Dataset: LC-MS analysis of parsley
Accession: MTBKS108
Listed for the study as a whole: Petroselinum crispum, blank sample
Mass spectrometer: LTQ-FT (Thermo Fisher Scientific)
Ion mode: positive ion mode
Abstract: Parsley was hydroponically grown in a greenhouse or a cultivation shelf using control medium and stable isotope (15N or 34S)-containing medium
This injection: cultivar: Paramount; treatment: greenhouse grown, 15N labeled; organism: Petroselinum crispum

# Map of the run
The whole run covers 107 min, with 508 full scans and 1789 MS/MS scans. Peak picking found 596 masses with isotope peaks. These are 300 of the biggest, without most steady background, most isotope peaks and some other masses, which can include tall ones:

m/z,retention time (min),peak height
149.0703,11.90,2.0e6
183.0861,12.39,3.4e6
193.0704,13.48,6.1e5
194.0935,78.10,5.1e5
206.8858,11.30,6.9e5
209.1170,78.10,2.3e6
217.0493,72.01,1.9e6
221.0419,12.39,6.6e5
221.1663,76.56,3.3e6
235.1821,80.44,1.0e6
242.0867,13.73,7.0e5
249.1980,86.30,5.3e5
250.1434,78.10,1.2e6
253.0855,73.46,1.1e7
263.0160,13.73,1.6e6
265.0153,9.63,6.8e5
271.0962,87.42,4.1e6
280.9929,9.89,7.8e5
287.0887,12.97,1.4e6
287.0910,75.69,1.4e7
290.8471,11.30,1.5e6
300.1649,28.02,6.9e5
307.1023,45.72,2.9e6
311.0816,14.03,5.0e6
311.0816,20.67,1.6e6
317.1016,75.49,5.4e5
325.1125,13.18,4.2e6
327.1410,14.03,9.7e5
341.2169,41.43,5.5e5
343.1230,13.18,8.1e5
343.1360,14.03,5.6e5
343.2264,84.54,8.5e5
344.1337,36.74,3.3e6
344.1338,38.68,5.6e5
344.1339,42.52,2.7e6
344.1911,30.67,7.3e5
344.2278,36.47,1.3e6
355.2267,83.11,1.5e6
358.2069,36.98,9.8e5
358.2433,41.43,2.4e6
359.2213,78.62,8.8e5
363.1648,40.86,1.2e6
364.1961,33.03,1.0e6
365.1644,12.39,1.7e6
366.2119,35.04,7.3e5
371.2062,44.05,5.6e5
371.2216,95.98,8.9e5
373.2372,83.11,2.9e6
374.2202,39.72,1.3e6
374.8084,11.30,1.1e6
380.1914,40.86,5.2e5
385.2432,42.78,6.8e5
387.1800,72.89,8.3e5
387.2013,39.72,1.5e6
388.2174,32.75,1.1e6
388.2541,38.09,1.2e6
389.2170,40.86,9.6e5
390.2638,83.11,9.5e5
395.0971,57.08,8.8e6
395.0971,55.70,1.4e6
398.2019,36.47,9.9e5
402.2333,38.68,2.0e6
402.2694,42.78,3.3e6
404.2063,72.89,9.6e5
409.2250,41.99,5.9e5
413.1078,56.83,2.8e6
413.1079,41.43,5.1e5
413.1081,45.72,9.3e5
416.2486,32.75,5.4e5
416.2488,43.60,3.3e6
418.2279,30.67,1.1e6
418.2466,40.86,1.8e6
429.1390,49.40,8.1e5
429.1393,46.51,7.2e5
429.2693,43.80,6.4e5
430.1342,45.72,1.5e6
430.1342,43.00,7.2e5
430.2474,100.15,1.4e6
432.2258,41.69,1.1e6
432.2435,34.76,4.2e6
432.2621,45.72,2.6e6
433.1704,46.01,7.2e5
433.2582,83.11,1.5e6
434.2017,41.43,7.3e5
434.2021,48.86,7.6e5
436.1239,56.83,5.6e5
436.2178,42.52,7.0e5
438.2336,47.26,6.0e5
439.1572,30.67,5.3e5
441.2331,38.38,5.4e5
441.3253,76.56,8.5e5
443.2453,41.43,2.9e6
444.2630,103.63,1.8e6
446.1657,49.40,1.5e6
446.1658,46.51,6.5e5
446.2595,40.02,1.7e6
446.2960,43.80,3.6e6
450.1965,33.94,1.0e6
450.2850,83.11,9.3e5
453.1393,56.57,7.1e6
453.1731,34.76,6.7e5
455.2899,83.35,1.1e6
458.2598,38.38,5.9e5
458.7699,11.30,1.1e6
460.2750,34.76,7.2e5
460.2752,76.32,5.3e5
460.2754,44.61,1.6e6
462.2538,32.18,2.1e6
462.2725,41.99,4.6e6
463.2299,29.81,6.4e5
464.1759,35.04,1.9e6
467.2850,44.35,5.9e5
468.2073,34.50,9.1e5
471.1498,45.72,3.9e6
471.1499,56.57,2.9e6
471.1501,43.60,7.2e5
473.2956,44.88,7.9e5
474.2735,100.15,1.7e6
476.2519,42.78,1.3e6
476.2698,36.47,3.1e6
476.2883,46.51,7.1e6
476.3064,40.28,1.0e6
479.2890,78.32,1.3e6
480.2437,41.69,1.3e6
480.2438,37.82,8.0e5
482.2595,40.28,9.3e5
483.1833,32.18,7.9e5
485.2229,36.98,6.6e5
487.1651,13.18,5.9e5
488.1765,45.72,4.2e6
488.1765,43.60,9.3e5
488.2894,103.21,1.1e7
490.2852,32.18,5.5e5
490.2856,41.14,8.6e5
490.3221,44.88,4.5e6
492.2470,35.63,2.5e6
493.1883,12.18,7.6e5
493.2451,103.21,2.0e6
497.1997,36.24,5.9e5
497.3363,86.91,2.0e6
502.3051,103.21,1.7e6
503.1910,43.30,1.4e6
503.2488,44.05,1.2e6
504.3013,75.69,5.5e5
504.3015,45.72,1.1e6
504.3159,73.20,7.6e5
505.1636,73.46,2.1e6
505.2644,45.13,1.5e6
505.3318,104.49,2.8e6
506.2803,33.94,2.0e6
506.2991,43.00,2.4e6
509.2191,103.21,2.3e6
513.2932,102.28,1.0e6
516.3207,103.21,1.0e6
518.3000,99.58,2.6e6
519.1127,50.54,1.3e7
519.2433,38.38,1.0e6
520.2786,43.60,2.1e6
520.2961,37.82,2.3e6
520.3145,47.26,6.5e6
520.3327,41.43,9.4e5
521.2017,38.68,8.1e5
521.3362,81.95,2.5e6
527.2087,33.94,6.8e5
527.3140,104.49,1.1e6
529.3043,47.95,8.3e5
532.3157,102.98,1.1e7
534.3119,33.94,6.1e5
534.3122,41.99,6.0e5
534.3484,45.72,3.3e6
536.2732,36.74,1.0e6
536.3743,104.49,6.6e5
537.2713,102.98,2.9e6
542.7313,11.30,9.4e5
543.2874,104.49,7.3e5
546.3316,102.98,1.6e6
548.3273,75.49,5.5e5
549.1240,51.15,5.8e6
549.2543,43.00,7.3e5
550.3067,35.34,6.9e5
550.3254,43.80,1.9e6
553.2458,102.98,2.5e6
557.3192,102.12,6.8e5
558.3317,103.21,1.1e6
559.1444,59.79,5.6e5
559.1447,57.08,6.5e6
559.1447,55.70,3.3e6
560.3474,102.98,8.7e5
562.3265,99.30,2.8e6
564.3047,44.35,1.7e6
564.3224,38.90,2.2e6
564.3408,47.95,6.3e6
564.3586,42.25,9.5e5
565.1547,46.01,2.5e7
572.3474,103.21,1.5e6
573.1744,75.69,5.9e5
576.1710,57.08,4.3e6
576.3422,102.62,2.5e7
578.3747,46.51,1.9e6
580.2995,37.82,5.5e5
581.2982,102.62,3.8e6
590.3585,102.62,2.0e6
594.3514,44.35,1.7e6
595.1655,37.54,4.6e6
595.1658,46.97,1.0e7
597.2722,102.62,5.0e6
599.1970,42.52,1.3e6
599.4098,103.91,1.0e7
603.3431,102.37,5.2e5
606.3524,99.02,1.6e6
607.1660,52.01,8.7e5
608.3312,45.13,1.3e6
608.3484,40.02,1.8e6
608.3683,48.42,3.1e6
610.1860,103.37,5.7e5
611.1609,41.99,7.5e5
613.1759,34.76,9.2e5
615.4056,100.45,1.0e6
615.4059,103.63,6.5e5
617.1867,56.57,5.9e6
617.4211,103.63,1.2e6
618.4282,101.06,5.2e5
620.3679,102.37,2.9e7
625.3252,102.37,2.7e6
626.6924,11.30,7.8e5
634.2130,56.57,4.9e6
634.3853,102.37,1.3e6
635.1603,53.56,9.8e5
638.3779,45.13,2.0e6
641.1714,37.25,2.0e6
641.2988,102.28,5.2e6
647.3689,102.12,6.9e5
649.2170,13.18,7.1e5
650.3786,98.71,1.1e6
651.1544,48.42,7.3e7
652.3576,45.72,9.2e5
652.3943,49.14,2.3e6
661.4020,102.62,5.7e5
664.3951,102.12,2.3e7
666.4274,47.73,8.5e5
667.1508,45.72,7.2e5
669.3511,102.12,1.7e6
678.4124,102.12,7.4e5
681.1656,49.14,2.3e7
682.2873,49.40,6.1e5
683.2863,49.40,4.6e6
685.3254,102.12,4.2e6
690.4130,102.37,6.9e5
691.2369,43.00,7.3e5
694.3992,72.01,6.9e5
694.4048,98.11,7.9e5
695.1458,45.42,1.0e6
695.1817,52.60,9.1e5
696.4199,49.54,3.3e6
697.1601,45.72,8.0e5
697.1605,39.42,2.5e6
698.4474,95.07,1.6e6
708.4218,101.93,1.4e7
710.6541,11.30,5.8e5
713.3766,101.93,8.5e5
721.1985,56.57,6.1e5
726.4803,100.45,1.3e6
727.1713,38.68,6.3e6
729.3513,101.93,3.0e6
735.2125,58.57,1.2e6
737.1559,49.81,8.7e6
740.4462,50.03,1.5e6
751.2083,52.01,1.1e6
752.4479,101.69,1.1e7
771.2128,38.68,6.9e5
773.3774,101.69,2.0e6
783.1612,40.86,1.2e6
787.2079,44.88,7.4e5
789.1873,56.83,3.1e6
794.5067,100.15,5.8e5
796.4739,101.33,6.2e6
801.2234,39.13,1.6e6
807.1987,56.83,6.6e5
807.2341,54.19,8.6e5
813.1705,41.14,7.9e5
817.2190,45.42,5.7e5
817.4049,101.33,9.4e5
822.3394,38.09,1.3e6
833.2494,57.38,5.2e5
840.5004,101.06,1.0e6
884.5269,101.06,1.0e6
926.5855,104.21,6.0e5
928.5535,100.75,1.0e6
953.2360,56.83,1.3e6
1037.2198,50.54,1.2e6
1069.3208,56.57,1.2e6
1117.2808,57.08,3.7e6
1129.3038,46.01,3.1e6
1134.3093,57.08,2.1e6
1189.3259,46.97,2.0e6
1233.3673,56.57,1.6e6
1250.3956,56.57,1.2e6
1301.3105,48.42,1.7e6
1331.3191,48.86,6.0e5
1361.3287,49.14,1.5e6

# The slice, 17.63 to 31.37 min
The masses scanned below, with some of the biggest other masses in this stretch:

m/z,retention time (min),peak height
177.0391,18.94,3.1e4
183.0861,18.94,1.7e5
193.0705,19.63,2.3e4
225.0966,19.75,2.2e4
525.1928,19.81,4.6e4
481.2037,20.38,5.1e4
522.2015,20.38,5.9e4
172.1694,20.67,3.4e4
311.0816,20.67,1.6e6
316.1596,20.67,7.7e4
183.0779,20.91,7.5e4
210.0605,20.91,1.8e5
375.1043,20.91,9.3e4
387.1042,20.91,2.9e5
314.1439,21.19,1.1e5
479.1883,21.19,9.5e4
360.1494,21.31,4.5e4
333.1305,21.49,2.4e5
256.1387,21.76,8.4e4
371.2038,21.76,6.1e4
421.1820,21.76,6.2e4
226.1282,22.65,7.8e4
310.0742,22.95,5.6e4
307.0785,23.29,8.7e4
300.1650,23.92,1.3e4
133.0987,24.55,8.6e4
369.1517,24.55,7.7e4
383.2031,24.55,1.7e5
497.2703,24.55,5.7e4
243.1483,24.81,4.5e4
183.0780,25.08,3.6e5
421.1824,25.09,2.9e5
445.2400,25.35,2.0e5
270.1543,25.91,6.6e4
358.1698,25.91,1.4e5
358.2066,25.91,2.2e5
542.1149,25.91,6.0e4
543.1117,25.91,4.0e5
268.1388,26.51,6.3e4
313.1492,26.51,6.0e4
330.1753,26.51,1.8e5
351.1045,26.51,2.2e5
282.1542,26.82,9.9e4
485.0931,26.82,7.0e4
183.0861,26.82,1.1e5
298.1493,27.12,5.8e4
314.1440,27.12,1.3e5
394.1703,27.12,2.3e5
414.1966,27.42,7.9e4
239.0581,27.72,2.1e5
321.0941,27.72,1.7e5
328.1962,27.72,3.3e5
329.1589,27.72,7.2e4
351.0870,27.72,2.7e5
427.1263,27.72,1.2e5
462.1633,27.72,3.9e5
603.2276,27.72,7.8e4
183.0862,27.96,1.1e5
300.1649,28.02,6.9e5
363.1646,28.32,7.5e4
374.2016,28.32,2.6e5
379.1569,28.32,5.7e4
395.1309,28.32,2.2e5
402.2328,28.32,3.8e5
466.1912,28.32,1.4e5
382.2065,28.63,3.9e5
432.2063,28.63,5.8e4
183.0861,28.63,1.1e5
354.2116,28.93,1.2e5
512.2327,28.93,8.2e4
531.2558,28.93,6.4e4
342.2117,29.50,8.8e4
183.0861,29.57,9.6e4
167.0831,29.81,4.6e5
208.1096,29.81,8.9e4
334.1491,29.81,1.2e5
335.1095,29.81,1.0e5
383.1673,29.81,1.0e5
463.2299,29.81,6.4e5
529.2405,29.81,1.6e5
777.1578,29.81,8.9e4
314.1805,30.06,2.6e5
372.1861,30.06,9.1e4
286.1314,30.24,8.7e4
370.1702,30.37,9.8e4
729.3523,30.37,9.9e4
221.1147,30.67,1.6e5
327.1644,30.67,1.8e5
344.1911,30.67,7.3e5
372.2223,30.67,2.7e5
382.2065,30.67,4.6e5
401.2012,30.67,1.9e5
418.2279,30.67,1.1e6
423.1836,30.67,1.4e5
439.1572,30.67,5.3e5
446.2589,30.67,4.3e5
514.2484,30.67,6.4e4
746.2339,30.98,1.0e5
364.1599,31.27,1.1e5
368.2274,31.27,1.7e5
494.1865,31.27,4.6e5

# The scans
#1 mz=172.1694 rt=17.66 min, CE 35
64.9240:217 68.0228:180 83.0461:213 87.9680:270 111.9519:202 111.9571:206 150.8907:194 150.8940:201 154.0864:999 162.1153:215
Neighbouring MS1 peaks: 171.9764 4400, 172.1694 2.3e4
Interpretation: Ion formula probably C10H22NO+. Much of the strong signal is not assigned to this ion.

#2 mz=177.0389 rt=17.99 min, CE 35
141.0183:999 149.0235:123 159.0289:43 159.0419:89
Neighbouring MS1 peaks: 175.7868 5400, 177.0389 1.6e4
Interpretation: Formula candidates: C6H9O6+, score 0.81. Top candidate: [M+H]+ of C6H8O6. Assuming C6H9O6+: fragments: 159.0289 C6H7O5+, 141.0183 C6H5O4+. Precursor loses 2 H2O to 141.0183.

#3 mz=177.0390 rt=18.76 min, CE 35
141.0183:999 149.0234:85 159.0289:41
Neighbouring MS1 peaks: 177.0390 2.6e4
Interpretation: Likely formula C6H8O6 ([M+H]+, ion C6H9O6+). (p = 0.78).
Fragment ions:
m/z 141.0183 C6H5O4+ (loss of 2 H2O)
m/z 159.0289 C6H7O5+ (loss of H2O)

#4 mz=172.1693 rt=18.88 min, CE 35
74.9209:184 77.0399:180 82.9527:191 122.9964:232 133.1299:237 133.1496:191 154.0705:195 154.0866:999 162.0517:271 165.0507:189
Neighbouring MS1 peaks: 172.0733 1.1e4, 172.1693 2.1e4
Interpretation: Ion formula probably C10H22NO+. Much of the strong signal is not assigned to this ion.

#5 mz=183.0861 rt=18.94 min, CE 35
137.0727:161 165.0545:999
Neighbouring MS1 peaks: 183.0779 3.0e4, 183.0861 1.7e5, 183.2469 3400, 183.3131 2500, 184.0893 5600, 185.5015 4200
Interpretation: Ion formula probably C6H15O6+. Much of the strong signal is not assigned to this ion.

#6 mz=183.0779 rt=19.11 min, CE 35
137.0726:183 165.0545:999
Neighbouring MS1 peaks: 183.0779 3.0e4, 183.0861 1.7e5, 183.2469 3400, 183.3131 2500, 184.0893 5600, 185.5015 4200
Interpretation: Composition C6H16O4P+; not identified further. Much of the strong signal is not assigned to this ion. The spectrum may be mixed.

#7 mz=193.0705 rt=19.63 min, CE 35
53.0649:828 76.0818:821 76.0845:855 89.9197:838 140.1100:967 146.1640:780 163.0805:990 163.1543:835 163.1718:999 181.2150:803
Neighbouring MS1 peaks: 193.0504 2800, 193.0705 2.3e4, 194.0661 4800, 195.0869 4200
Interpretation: Ion formula probably C7H13O6+. Much of the strong signal is not assigned to this ion.

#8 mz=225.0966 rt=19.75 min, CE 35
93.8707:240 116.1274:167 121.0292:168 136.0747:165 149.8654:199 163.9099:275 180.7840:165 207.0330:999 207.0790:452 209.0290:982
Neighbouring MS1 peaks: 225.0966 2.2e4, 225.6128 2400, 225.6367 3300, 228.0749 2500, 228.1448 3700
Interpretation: Ion formula probably C8H17O7+. This ion alone may not settle the call. Much of the strong signal is not assigned to this ion.

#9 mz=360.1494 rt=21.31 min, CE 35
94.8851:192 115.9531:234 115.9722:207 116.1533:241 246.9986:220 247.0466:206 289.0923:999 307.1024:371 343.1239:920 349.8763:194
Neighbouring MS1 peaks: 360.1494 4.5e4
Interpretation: Formula candidates: C15H27N3O3PS+, score 0.13. Precursor loses NH3 to 343.1239.

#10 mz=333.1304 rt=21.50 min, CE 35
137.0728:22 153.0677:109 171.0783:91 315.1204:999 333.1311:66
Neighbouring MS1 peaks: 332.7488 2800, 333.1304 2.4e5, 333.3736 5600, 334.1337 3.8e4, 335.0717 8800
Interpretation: Formula candidates: C11H26O9P+, score 0.67. Top candidate: [M+H]+ of C11H25O9P. Assuming C11H26O9P+: fragment formulas: 315.1204 C11H24O8P+, 171.0783 C5H16O4P+, 153.0677 C5H14O3P+. Precursor loses H2O to 315.1204, C6H12O6 to 153.0677.

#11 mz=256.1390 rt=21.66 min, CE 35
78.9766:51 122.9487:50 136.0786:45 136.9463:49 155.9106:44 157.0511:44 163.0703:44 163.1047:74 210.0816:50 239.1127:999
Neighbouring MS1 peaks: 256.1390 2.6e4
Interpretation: Formula candidates: C9H22NO7+, score 0.13. Precursor loses NH3 to 239.1127.

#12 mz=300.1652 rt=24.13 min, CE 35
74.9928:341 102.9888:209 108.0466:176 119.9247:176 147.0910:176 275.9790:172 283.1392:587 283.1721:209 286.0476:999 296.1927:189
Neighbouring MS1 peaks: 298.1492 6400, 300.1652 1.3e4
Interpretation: Precursor loses NH3 to 283.1392.

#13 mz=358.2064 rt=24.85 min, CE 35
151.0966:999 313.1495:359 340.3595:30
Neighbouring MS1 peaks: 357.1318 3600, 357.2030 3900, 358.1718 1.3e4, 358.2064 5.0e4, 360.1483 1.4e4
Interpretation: Formula candidates: C14H32NO9+, score 0.37. Precursor loses C2H7N to 313.1495.

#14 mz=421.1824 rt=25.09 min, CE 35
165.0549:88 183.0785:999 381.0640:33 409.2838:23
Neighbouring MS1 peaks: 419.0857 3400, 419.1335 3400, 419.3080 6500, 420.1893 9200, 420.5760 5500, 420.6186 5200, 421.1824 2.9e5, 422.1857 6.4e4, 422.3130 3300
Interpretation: Formula candidates: C15H34O11P+, score 0.37.

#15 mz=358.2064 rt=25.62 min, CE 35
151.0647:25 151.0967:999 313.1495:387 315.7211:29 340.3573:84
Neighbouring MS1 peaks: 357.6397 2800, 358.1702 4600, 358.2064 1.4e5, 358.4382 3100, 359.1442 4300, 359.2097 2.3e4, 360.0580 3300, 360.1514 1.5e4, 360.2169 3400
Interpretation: Formula candidates: C14H32NO9+, score 0.55. Assuming C14H32NO9+: assigned product ions: 313.1495 C12H25O9+, 151.0967 C6H15O4+. Precursor loses C2H7N to 313.1495.

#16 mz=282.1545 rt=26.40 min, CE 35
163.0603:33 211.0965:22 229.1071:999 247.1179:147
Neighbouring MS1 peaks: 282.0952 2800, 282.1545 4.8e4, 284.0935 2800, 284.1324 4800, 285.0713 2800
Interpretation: Likely formula C11H20O7 ([M+NH4]+, ion C11H24NO7+). (p = 0.97).
Fragment ions:
m/z 229.1071 C11H17O5+ (loss of 2 H2O + NH3)
m/z 247.1179 C11H19O6+ (loss of H2O + NH3)

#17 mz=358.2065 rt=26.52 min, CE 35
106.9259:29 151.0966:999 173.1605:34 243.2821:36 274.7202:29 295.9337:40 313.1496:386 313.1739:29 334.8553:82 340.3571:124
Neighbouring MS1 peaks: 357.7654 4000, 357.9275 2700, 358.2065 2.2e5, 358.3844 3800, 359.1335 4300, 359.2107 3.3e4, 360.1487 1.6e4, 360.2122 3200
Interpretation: Formula candidates: C14H32NO9+, score 0.52. Assuming C14H32NO9+: peaks explained: 313.1496 C12H25O9+, 151.0966 C6H15O4+. Precursor loses C2H7N to 313.1496.

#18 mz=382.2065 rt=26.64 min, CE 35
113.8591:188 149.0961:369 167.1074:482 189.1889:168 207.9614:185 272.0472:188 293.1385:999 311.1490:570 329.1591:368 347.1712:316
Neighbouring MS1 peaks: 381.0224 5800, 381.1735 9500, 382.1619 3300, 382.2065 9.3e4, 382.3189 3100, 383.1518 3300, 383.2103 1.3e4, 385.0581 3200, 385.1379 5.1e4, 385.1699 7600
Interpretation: Ion formula probably C16H32NO9+. (p = 0.81).
Fragment ions:
m/z 149.0961 C10H13O+
m/z 167.1074 C10H15O2+
m/z 293.1385 C16H21O5+
m/z 311.1490 C16H23O6+
m/z 329.1591 C16H25O7+ (loss of 2 H2O + NH3)
m/z 347.1712 C16H27O8+ (loss of H2O + NH3)

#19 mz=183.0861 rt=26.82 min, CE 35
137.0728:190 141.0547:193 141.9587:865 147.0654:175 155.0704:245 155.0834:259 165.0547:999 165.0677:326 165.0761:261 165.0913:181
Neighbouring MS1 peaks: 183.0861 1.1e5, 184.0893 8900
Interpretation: Composition C6H15O6+; not identified further. Much of the strong signal is not assigned to this ion.

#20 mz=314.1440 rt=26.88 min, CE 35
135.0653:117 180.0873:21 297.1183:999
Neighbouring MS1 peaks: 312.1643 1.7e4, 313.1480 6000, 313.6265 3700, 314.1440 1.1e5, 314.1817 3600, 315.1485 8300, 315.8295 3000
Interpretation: Precursor loses NH3 to 297.1183.

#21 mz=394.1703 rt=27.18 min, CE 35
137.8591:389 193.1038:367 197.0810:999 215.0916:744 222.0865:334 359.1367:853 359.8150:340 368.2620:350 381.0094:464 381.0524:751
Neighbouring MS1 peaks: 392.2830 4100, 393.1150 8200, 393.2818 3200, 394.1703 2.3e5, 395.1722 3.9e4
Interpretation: [M+NH4]+ of C16H24O10; a weak lead is loganic acid, CC1C(O)CC2C(C(=O)O)=COC(OC3OC(CO)C(O)C(O)C3O)C21 or something close to it. Much of the strong signal is not assigned to this ion.

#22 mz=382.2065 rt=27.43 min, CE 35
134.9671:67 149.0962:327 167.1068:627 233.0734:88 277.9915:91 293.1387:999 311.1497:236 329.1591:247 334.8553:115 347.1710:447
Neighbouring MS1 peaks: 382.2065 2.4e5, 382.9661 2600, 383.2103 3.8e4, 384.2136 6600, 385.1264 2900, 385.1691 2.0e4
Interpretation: Likely formula C16H28O9 ([M+NH4]+, ion C16H32NO9+). (p = 0.91).
Fragment ions:
m/z 149.0962 C10H13O+
m/z 167.1068 C10H15O2+
m/z 293.1387 C16H21O5+
m/z 311.1497 C16H23O6+
m/z 329.1591 C16H25O7+ (loss of 2 H2O + NH3)
m/z 347.1710 C16H27O8+ (loss of H2O + NH3)

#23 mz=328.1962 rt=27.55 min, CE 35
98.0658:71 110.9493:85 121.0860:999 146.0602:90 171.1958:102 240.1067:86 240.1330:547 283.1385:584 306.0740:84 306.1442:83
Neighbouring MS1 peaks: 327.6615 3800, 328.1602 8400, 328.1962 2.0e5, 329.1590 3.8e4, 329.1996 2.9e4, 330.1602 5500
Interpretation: Precursor loses C2H7N to 283.1385.

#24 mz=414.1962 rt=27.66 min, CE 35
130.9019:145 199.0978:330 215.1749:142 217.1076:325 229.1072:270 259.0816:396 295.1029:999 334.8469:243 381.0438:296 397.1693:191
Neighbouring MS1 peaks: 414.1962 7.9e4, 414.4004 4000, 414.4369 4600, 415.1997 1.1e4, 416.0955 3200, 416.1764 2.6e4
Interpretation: Precursor loses NH3 to 397.1693.

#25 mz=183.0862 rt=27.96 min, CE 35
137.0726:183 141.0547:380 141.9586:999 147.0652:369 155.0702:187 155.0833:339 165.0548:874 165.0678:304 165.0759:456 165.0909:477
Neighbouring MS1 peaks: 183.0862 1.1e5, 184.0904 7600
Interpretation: Composition C6H15O6+; not identified further. Much of the strong signal is not assigned to this ion.

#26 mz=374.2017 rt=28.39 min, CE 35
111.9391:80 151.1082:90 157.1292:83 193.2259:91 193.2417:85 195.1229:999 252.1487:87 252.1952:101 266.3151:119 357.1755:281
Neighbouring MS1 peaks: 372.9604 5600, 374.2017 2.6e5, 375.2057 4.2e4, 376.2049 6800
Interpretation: Formula candidates: C14H32NO10+, score 0.24. Precursor loses NH3 to 357.1755.

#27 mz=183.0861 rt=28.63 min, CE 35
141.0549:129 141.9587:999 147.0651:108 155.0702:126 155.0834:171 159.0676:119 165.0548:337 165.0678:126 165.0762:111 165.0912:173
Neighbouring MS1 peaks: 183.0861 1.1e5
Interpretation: Composition C6H15O6+; not identified further. Much of the strong signal is not assigned to this ion.

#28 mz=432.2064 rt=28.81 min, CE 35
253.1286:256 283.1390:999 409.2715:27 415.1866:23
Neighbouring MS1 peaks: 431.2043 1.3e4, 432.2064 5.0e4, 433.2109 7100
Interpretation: Formula candidates: C16H34NO12+, score 0.41.

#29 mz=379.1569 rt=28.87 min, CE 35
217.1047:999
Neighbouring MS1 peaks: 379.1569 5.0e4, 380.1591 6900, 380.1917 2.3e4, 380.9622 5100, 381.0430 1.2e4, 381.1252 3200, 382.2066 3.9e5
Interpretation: Ion formula probably C14H28NaO10+. (p = 0.66).
Fragment ions:
m/z 217.1047 C8H18NaO5+

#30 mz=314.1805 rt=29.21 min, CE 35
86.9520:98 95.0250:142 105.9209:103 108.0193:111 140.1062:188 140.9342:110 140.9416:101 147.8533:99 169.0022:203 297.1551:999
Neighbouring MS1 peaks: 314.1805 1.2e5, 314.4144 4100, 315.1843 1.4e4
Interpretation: Formula candidates: C12H28NO8+, score 0.19. Precursor loses NH3 to 297.1551.

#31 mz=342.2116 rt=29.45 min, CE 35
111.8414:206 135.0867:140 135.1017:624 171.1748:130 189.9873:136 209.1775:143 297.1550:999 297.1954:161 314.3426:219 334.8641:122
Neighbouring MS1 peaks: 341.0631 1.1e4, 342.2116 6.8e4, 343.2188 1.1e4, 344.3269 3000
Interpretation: Formula candidates: C14H32NO8+, score 0.24. Precursor loses C2H7N to 297.1550.

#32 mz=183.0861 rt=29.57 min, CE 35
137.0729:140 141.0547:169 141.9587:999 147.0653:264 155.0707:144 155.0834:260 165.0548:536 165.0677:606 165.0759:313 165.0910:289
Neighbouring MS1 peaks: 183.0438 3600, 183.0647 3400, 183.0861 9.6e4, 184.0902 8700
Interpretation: Composition C6H15O6+; not identified further. Much of the strong signal is not assigned to this ion.

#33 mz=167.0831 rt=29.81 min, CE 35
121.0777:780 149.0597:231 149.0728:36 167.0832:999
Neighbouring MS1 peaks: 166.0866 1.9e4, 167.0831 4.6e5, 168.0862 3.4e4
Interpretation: Ion formula probably C6H16O3P+. (p = 0.66)

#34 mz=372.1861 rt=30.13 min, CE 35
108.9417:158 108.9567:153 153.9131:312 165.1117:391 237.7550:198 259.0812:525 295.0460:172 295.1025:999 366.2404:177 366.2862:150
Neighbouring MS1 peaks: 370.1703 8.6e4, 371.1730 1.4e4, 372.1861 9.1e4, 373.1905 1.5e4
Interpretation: Ion formula probably C14H30NO10+. (p = 0.50).
Fragment ions:
m/z 165.1117 C7H17O4+
m/z 259.0812 C11H15O7+
m/z 295.1025 C11H19O9+
Ranked candidates for C14H26O10 [M+NH4]+:
CC(C)OC1OC(COC2OCC(O)(CO)C2O)C(O)C(O)C1O: 0.22
CC(C)OC1OC(COC2OCC(O)C(O)C2O)C(O)C(O)C1O: 0.09
CCCOC1OC(CO)C(O)C(O)C1OC1OCC(O)C(O)C1O: 0.08
CC(C)OC1OC(COC2OC(CO)C(O)C2O)C(O)C(O)C1O: 0.04
other: 0.57

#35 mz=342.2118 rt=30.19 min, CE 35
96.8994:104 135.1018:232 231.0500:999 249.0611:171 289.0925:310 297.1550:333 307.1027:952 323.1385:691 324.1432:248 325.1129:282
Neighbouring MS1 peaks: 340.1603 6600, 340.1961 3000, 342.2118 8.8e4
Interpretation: Precursor loses C2H7N to 297.1550.

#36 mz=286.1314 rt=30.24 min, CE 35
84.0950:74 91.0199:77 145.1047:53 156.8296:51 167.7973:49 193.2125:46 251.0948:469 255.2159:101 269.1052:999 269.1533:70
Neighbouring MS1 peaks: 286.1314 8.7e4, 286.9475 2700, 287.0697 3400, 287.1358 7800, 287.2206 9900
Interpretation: Formula candidates: C12H21N3O3P+, score 0.10. Precursor loses NH3 to 269.1052, H2O + NH3 to 251.0948.

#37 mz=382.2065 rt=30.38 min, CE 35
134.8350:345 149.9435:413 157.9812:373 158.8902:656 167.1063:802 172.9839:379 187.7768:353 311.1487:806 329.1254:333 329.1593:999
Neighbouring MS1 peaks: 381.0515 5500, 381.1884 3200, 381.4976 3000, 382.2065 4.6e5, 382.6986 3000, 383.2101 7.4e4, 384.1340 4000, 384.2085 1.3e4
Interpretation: Ion formula probably C16H32NO9+.

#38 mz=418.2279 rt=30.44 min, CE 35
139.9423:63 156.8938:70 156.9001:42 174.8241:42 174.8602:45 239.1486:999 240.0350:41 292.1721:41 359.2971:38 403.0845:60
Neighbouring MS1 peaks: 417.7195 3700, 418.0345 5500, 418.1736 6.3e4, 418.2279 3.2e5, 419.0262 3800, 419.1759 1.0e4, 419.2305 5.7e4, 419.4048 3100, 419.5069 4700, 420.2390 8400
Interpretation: Formula candidates: C16H36NO11+, score 0.14.

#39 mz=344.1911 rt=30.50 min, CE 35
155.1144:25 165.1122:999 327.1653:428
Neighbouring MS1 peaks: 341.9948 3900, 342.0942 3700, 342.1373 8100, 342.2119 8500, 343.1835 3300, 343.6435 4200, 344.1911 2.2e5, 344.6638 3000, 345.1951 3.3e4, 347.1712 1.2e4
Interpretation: Formula candidates: C13H30NO9+, score 0.86. Top candidate: [M+NH4]+ of C13H26O9. Assuming C13H30NO9+: peaks explained: 327.1653 C13H27O9+, 165.1122 C7H17O4+. Precursor loses NH3 to 327.1653.

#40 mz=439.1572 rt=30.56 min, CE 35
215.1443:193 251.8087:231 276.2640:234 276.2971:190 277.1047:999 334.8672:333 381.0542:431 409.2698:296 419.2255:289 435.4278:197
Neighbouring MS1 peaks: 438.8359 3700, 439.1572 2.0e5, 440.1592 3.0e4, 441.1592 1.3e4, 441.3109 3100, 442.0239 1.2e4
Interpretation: Precursor loses C6H10O5 to 277.1047.

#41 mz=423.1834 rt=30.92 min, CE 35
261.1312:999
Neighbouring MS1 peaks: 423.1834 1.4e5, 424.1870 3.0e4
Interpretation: Formula candidates: C16H32NaO11+, score 0.22. Precursor loses C6H10O5 to 261.1312.

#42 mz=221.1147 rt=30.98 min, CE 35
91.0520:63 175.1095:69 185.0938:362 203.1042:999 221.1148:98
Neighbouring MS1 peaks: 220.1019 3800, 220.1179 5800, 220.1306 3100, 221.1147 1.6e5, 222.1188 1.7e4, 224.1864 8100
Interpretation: Composition C11H18NaO3+; not identified further. (p = 0.90).
Fragment ions:
m/z 175.1095 C10H16NaO+ (loss of CH2O2)
m/z 203.1042 C11H16NaO2+ (loss of H2O)
m/z 221.1148 precursor

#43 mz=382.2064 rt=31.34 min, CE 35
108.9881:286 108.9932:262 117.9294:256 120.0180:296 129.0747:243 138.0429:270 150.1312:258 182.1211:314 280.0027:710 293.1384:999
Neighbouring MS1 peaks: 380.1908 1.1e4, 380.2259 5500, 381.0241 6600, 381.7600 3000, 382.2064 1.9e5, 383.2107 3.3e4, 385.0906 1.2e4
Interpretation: Composition C16H32NO9+; not identified further. A better scan would help confirm this. Much of the strong signal is not assigned to this ion.

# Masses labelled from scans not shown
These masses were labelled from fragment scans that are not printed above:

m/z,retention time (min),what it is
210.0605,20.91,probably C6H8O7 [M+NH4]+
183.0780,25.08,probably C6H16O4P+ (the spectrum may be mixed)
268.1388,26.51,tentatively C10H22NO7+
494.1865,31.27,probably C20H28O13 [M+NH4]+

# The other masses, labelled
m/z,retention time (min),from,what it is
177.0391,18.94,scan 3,probably C6H8O6 [M+H]+
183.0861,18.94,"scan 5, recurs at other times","tentatively C6H15O6+ (the spectrum may be mixed) (perhaps background, or a peak's tail)"
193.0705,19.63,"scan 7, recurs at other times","tentatively C7H13O6+ (the spectrum may be mixed) (perhaps background, or a peak's tail)"
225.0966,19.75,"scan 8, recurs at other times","tentatively C8H17O7+ (the spectrum may be mixed) (perhaps background, or a peak's tail)"
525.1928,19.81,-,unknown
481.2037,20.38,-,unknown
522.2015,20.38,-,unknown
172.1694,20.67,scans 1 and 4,tentatively C10H22NO+ (the spectrum may be mixed)
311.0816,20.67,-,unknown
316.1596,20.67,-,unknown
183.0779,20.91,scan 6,probably C6H16O4P+ (the spectrum may be mixed)
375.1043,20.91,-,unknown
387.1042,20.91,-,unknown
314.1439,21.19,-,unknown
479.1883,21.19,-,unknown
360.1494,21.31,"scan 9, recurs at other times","unknown (perhaps background, or a peak's tail)"
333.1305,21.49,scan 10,unknown
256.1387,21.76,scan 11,unknown
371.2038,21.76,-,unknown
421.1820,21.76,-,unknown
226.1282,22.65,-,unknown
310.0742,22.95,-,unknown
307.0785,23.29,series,"probably an ethoxylated polymer, one of a series 44.026 Da apart in neutral mass"
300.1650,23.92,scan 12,unknown
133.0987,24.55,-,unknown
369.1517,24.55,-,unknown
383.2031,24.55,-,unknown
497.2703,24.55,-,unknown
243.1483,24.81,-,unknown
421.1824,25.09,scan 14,unknown
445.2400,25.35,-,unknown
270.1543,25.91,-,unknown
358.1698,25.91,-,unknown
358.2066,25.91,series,"probably an ethoxylated polymer, one of a series 44.026 Da apart in neutral mass"
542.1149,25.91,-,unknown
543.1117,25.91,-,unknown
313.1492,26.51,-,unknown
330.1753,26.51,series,"probably an ethoxylated polymer, one of a series 44.026 Da apart in neutral mass"
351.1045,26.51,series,"probably an ethoxylated polymer, one of a series 44.026 Da apart in neutral mass"
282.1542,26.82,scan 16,probably C11H20O7 [M+NH4]+
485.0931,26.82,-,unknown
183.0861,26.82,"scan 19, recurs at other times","probably C6H15O6+ (the spectrum may be mixed) (perhaps background, or a peak's tail)"
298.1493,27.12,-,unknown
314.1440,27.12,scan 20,unknown
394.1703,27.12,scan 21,"tentatively loganic acid or an isomer, C16H24O10 [M+NH4]+ (the spectrum may be mixed)"
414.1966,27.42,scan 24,unknown
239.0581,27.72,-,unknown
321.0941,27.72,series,"probably an ethoxylated polymer, one of a series 44.026 Da apart in neutral mass"
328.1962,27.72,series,"probably an ethoxylated polymer, one of a series 44.026 Da apart in neutral mass"
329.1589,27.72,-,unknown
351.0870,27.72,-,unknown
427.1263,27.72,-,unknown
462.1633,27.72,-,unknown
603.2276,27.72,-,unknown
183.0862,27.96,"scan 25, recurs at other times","probably C6H15O6+ (the spectrum may be mixed) (perhaps background, or a peak's tail)"
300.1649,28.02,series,"probably an ethoxylated polymer, one of a series 44.026 Da apart in neutral mass"
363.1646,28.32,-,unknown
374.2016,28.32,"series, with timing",probably [M+NH4]+ of the molecule that gives 379.1569 (tentatively C14H28O10)
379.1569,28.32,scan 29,"tentatively C14H28NaO10+, which with 374.2016 and 395.1309 fits [M+Na]+ of C14H28O10"
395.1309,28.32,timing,probably [M+K]+ of the molecule that gives 379.1569 (tentatively C14H28O10)
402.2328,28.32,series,"probably an ethoxylated polymer, one of a series 44.026 Da apart in neutral mass"
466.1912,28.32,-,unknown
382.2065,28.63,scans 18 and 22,probably C16H28O9 [M+NH4]+
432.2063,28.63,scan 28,unknown
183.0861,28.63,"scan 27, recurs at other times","probably C6H15O6+ (the spectrum may be mixed) (perhaps background, or a peak's tail)"
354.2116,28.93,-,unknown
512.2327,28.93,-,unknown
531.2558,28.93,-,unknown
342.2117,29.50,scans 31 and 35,unknown
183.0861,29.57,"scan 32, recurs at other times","probably C6H15O6+ (the spectrum may be mixed) (perhaps background, or a peak's tail)"
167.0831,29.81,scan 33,tentatively C6H16O3P+
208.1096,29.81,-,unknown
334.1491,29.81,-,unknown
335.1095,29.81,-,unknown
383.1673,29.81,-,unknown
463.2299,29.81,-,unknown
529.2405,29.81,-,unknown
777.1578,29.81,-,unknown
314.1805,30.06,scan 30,unknown
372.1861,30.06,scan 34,tentatively C14H30NO10+
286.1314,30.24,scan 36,unknown
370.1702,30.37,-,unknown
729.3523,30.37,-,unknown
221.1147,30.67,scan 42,C11H18NaO3+
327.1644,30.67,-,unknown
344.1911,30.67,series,"probably an ethoxylated polymer, one of a series 44.026 Da apart in neutral mass"
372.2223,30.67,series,"probably an ethoxylated polymer, one of a series 44.026 Da apart in neutral mass"
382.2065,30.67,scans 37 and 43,tentatively C16H32NO9+
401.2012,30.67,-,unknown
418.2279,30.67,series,"probably an ethoxylated polymer, one of a series 44.026 Da apart in neutral mass"
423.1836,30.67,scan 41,unknown
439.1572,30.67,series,"probably an ethoxylated polymer, one of a series 44.026 Da apart in neutral mass"
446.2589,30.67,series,"probably an ethoxylated polymer, one of a series 44.026 Da apart in neutral mass"
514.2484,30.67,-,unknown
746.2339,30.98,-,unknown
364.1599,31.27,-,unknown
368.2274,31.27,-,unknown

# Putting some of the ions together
- At 28.32 min, 3 masses probably come from one molecule, C14H28O10: 379.1569 [M+Na]+, 374.2016 [M+NH4]+ and 395.1309 [M+K]+.